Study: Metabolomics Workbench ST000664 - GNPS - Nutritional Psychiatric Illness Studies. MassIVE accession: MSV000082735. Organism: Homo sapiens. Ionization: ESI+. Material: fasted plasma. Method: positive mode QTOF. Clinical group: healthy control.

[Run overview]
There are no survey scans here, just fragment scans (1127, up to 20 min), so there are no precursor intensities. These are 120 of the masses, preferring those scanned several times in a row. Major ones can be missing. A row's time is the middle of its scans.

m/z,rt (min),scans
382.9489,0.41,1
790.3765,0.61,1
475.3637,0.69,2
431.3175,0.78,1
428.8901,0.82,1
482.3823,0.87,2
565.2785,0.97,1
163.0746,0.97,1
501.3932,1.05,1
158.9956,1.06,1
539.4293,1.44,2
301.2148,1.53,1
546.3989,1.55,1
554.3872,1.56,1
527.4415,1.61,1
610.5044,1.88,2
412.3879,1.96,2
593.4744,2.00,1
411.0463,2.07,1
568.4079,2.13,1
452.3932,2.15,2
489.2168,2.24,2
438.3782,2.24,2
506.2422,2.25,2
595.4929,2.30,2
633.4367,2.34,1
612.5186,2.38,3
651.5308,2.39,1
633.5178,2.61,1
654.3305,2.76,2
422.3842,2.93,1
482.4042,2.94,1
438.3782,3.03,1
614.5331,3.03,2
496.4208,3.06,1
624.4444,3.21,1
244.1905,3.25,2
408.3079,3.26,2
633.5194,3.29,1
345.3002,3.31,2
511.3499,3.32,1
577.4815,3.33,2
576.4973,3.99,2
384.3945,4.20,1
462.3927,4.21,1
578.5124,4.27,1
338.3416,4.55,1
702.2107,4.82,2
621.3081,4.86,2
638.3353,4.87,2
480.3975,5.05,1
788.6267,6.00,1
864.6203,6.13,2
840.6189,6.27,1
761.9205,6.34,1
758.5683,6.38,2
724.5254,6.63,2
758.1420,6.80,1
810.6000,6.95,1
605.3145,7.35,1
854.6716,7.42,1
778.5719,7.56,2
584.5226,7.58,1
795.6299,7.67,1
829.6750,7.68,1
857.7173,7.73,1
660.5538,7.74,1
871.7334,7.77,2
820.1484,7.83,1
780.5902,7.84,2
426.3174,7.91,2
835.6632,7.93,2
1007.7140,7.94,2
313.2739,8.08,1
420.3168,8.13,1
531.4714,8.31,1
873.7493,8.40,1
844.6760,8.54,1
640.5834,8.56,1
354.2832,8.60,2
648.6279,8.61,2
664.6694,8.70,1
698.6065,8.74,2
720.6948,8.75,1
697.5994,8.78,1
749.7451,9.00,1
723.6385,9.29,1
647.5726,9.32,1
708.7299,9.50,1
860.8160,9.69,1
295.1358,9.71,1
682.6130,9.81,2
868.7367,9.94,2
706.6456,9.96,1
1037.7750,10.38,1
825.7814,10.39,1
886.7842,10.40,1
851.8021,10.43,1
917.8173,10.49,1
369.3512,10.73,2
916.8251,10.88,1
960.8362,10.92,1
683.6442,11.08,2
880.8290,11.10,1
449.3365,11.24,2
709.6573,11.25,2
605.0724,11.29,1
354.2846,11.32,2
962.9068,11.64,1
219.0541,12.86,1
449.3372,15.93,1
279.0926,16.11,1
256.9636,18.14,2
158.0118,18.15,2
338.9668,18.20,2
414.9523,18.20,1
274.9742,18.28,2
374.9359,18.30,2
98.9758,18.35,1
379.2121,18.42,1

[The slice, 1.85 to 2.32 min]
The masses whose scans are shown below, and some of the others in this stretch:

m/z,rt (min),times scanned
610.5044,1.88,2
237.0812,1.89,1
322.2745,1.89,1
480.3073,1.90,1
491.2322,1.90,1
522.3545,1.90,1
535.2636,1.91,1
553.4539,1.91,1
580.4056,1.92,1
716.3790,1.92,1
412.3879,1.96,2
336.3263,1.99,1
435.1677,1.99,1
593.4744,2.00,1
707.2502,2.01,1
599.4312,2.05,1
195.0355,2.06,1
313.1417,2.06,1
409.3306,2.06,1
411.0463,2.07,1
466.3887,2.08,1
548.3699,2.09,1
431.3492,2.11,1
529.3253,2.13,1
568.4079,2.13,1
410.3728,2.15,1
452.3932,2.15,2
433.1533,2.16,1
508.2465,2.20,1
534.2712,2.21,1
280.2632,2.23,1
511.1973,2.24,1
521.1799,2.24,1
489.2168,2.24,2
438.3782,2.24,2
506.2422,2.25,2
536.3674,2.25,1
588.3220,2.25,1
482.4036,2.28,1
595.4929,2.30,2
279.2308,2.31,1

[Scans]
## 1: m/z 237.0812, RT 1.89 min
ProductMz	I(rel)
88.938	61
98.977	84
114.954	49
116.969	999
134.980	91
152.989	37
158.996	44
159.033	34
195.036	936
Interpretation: Reads as inorganic or metal-containing ion. Estimated probability 0.93.

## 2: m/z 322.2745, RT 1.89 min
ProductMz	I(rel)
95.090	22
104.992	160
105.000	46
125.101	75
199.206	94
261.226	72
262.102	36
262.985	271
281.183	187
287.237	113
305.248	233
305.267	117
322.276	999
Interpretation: Best ion formula, uncertain: C20H36NO2+.

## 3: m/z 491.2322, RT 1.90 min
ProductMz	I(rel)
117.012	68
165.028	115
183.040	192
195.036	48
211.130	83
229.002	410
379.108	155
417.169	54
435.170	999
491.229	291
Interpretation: Best ion formula, uncertain: C23H41O7P2+. Estimated probability 0.59.
Fragment ions:
  229.002: C5H11O6P2+
  379.108: C15H25O7P2+
  435.170: C19H33O7P2+
  491.229: C23H41O7P2+ (precursor)

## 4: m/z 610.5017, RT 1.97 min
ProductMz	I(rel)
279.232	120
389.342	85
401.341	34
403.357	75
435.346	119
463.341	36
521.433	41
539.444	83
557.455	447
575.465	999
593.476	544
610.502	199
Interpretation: Ion C36H68NO6+, likely [M+NH4]+ of C36H64O6; structure open. Estimated probability 0.98.
Fragment ions:
  279.232: C18H31O2+
  389.342: C26H45O2+
  403.357: C27H47O2+
  435.346: C27H47O4+
  539.444: C36H59O3+
  557.455: C36H61O4+
  593.476: C36H65O6+
  610.502: C36H68NO6+ (precursor)

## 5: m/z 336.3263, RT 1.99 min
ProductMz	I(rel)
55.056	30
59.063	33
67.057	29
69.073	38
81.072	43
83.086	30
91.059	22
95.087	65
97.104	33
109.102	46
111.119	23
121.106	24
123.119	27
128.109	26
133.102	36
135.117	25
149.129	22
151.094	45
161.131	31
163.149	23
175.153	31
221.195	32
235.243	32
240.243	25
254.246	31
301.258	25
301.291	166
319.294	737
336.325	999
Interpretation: Composition C22H42NO+; not identified further. This scan alone may not settle the call.

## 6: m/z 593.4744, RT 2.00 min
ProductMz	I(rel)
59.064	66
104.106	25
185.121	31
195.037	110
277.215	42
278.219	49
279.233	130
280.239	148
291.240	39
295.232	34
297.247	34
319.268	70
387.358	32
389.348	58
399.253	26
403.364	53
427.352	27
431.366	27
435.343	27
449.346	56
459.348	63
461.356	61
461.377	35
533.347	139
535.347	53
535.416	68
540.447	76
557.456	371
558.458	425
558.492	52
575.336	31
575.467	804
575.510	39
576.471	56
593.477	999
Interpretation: Best ion formula, uncertain: C36H65O6+. This scan alone may not settle the call. Estimated probability 0.87.
Fragment ions:
  279.233: C18H31O2+
  461.377: C33H49O+
  557.456: C36H61O4+
  575.467: C36H63O5+
  593.477: C36H65O6+ (precursor)

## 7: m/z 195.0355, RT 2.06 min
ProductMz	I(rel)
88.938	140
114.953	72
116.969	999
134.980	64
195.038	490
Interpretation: Reads as inorganic or metal-containing ion. Estimated probability 0.80.

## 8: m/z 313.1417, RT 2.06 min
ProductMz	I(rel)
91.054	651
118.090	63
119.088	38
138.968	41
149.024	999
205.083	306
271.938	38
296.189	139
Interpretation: Best ion formula, uncertain: C19H21O4+. This spectrum alone may not be enough to confirm it. Estimated probability 0.57.
Candidates for C19H20O4 [M+H]+, with the chance of each:
  Benzyl butyl phthalate, CCCCOC(=O)c1ccccc1C(=O)OCc1ccccc1, p=0.48
  none of these, p=0.52
Fragment ions:
  91.054: C7H7+
  149.024: C8H5O3+

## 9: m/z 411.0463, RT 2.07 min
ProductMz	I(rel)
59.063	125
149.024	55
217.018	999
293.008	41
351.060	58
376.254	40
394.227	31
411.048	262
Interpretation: Ranked ion formulas (unconfirmed): C16H15N2O9S+, score 0.11. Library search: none.

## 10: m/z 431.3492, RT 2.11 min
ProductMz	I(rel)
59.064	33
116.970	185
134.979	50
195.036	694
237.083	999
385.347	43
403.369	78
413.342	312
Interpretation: Composition C28H47O3+; not identified further. Possibly formed in the source.

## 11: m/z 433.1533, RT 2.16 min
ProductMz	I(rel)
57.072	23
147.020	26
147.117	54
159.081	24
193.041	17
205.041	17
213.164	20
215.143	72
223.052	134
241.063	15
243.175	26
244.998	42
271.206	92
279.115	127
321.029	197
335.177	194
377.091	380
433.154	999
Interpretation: Losses from the precursor: C4H8 to 377.091, H3PO4 to 335.177. Small ions: 147.117 C11H15+. Formula: undetermined. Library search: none.

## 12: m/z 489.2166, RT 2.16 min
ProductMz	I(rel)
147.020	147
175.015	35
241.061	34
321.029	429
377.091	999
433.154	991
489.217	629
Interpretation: Best ion formula, uncertain: C23H39O7P2+. Another ion of the same compound would help confirm this. Estimated probability 0.78.
Fragment ions:
  147.020: C5H8O3P+
  321.029: C11H15O7P2+
  377.091: C15H23O7P2+
  433.154: C19H31O7P2+
  489.217: C23H39O7P2+ (precursor)

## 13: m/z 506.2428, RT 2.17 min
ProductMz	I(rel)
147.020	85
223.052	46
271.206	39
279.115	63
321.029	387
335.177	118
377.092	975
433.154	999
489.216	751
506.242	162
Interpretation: Ion C23H42NO7P2+, likely [M+NH4]+ of C23H38O7P2; structure open. Estimated probability 0.81.
Candidates for C23H38O7P2 [M+NH4]+, with the chance of each:
  CC(C)(C)c1cc(C(C)(C)C)c(OP2OCC3(CO2)COP(=O)(O)OC3)c(C(C)(C)C)c1 (in silico), p=0.18
  none of these, p=0.82
Fragment ions:
  147.020: C5H8O3P+
  223.052: C11H12O3P+
  321.029: C11H15O7P2+
  377.092: C15H23O7P2+
  433.154: C19H31O7P2+
  489.216: C23H39O7P2+
  506.242: C23H42NO7P2+ (precursor)

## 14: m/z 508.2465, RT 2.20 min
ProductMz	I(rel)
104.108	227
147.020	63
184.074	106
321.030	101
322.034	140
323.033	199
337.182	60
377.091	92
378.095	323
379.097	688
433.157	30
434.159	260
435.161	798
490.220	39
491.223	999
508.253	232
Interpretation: Losses from the precursor: NH3 to 491.223. Small ions: 104.108 C5H14NO+. Possible markers: 104.108 (choline). Formula: undetermined. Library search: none.

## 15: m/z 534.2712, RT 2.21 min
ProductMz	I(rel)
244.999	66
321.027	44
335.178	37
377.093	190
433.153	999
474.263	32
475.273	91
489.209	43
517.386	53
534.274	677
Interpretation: Ranked ion formulas (unconfirmed): C29H41KN3O4+, score 0.65. If right, neutral C29H41N3O4, [M+K]+. Assuming C29H41KN3O4+: assigned ions: 475.273 C28H40KN2O2+, 433.153 C23H26KN2O4+, 377.093 C19H18KN2O4+, 321.027 C15H10KN2O4+. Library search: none.

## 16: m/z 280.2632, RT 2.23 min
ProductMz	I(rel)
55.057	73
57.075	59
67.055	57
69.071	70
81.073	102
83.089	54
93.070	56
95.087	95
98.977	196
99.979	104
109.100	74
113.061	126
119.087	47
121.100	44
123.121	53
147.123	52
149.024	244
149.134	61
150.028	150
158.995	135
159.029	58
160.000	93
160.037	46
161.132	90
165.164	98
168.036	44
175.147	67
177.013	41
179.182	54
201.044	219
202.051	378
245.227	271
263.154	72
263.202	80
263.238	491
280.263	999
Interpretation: Composition C18H34NO+; not identified further.

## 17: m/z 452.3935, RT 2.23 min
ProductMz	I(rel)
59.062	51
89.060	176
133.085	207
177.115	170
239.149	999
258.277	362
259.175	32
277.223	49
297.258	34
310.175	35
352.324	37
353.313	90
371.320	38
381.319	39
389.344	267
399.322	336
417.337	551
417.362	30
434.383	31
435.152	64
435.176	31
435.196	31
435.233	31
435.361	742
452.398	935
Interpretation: Best ion formula, uncertain: C24H54NO6+. This scan alone may not settle the call.

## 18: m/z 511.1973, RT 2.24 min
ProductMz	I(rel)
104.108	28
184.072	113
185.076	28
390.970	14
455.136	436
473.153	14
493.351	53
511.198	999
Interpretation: Elutes with scan 13, and together they fit one molecule, C23H38O7P2, as [M+NH4]+ there and [M+Na]+ here. The ion is then C23H38NaO7P2+.
Fragment ions:
  455.136: C19H30NaO7P2+
  511.198: C23H38NaO7P2+ (precursor)

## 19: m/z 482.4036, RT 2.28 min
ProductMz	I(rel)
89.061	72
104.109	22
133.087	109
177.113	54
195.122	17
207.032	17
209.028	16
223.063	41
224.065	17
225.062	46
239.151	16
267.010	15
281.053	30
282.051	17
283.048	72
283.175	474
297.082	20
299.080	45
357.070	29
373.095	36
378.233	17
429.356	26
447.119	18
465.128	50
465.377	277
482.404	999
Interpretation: Small ions: 133.087 C6H13O3+, 89.061 C4H9O2+. Possible markers: 133.087 (polyethylene glycol unit), 89.061 (polyethylene glycol unit). Formula: undetermined. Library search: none.

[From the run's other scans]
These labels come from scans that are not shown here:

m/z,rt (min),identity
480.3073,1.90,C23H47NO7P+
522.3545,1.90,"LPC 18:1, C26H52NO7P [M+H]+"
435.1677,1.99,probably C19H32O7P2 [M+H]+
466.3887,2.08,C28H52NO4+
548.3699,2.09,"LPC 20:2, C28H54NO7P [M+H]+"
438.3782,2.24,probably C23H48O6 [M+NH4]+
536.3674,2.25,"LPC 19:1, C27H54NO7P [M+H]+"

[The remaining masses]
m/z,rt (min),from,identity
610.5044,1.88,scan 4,probably C36H64O6 [M+NH4]+
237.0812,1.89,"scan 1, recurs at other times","probably an inorganic or metal-containing ion (perhaps background, or a peak's tail)"
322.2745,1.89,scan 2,tentatively C20H36NO2+
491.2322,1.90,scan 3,tentatively C23H41O7P2+
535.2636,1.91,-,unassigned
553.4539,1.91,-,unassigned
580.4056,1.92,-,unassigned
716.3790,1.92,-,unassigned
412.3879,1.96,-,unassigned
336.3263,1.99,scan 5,probably C22H42NO+
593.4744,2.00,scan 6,tentatively C36H65O6+
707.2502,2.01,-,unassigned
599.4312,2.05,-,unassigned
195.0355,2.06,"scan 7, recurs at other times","probably an inorganic or metal-containing ion (perhaps background, or a peak's tail)"
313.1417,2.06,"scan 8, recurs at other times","tentatively C19H21O4+ (perhaps background, or a peak's tail)"
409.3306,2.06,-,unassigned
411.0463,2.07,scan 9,unassigned
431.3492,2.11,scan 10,probably C28H47O3+
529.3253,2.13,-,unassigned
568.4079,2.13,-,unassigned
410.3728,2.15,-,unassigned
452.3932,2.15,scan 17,tentatively C24H54NO6+
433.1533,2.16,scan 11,unassigned
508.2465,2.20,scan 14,unassigned
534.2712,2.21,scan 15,unassigned
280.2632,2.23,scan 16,probably C18H34NO+
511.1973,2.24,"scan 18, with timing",probably [M+Na]+ of the molecule that gives 506.2422 (C23H38O7P2)
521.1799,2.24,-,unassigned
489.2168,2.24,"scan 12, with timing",probably [M+H]+ of the molecule that gives 506.2422 (C23H38O7P2)
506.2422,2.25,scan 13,probably C23H38O7P2 [M+NH4]+
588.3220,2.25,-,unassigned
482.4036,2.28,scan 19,unassigned
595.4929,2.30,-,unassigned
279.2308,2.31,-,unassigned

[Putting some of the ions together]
- At 2.25 min, 3 masses probably come from one molecule, C23H38O7P2: 506.2422 [M+NH4]+, 489.2168 [M+H]+ and 511.1973 [M+Na]+.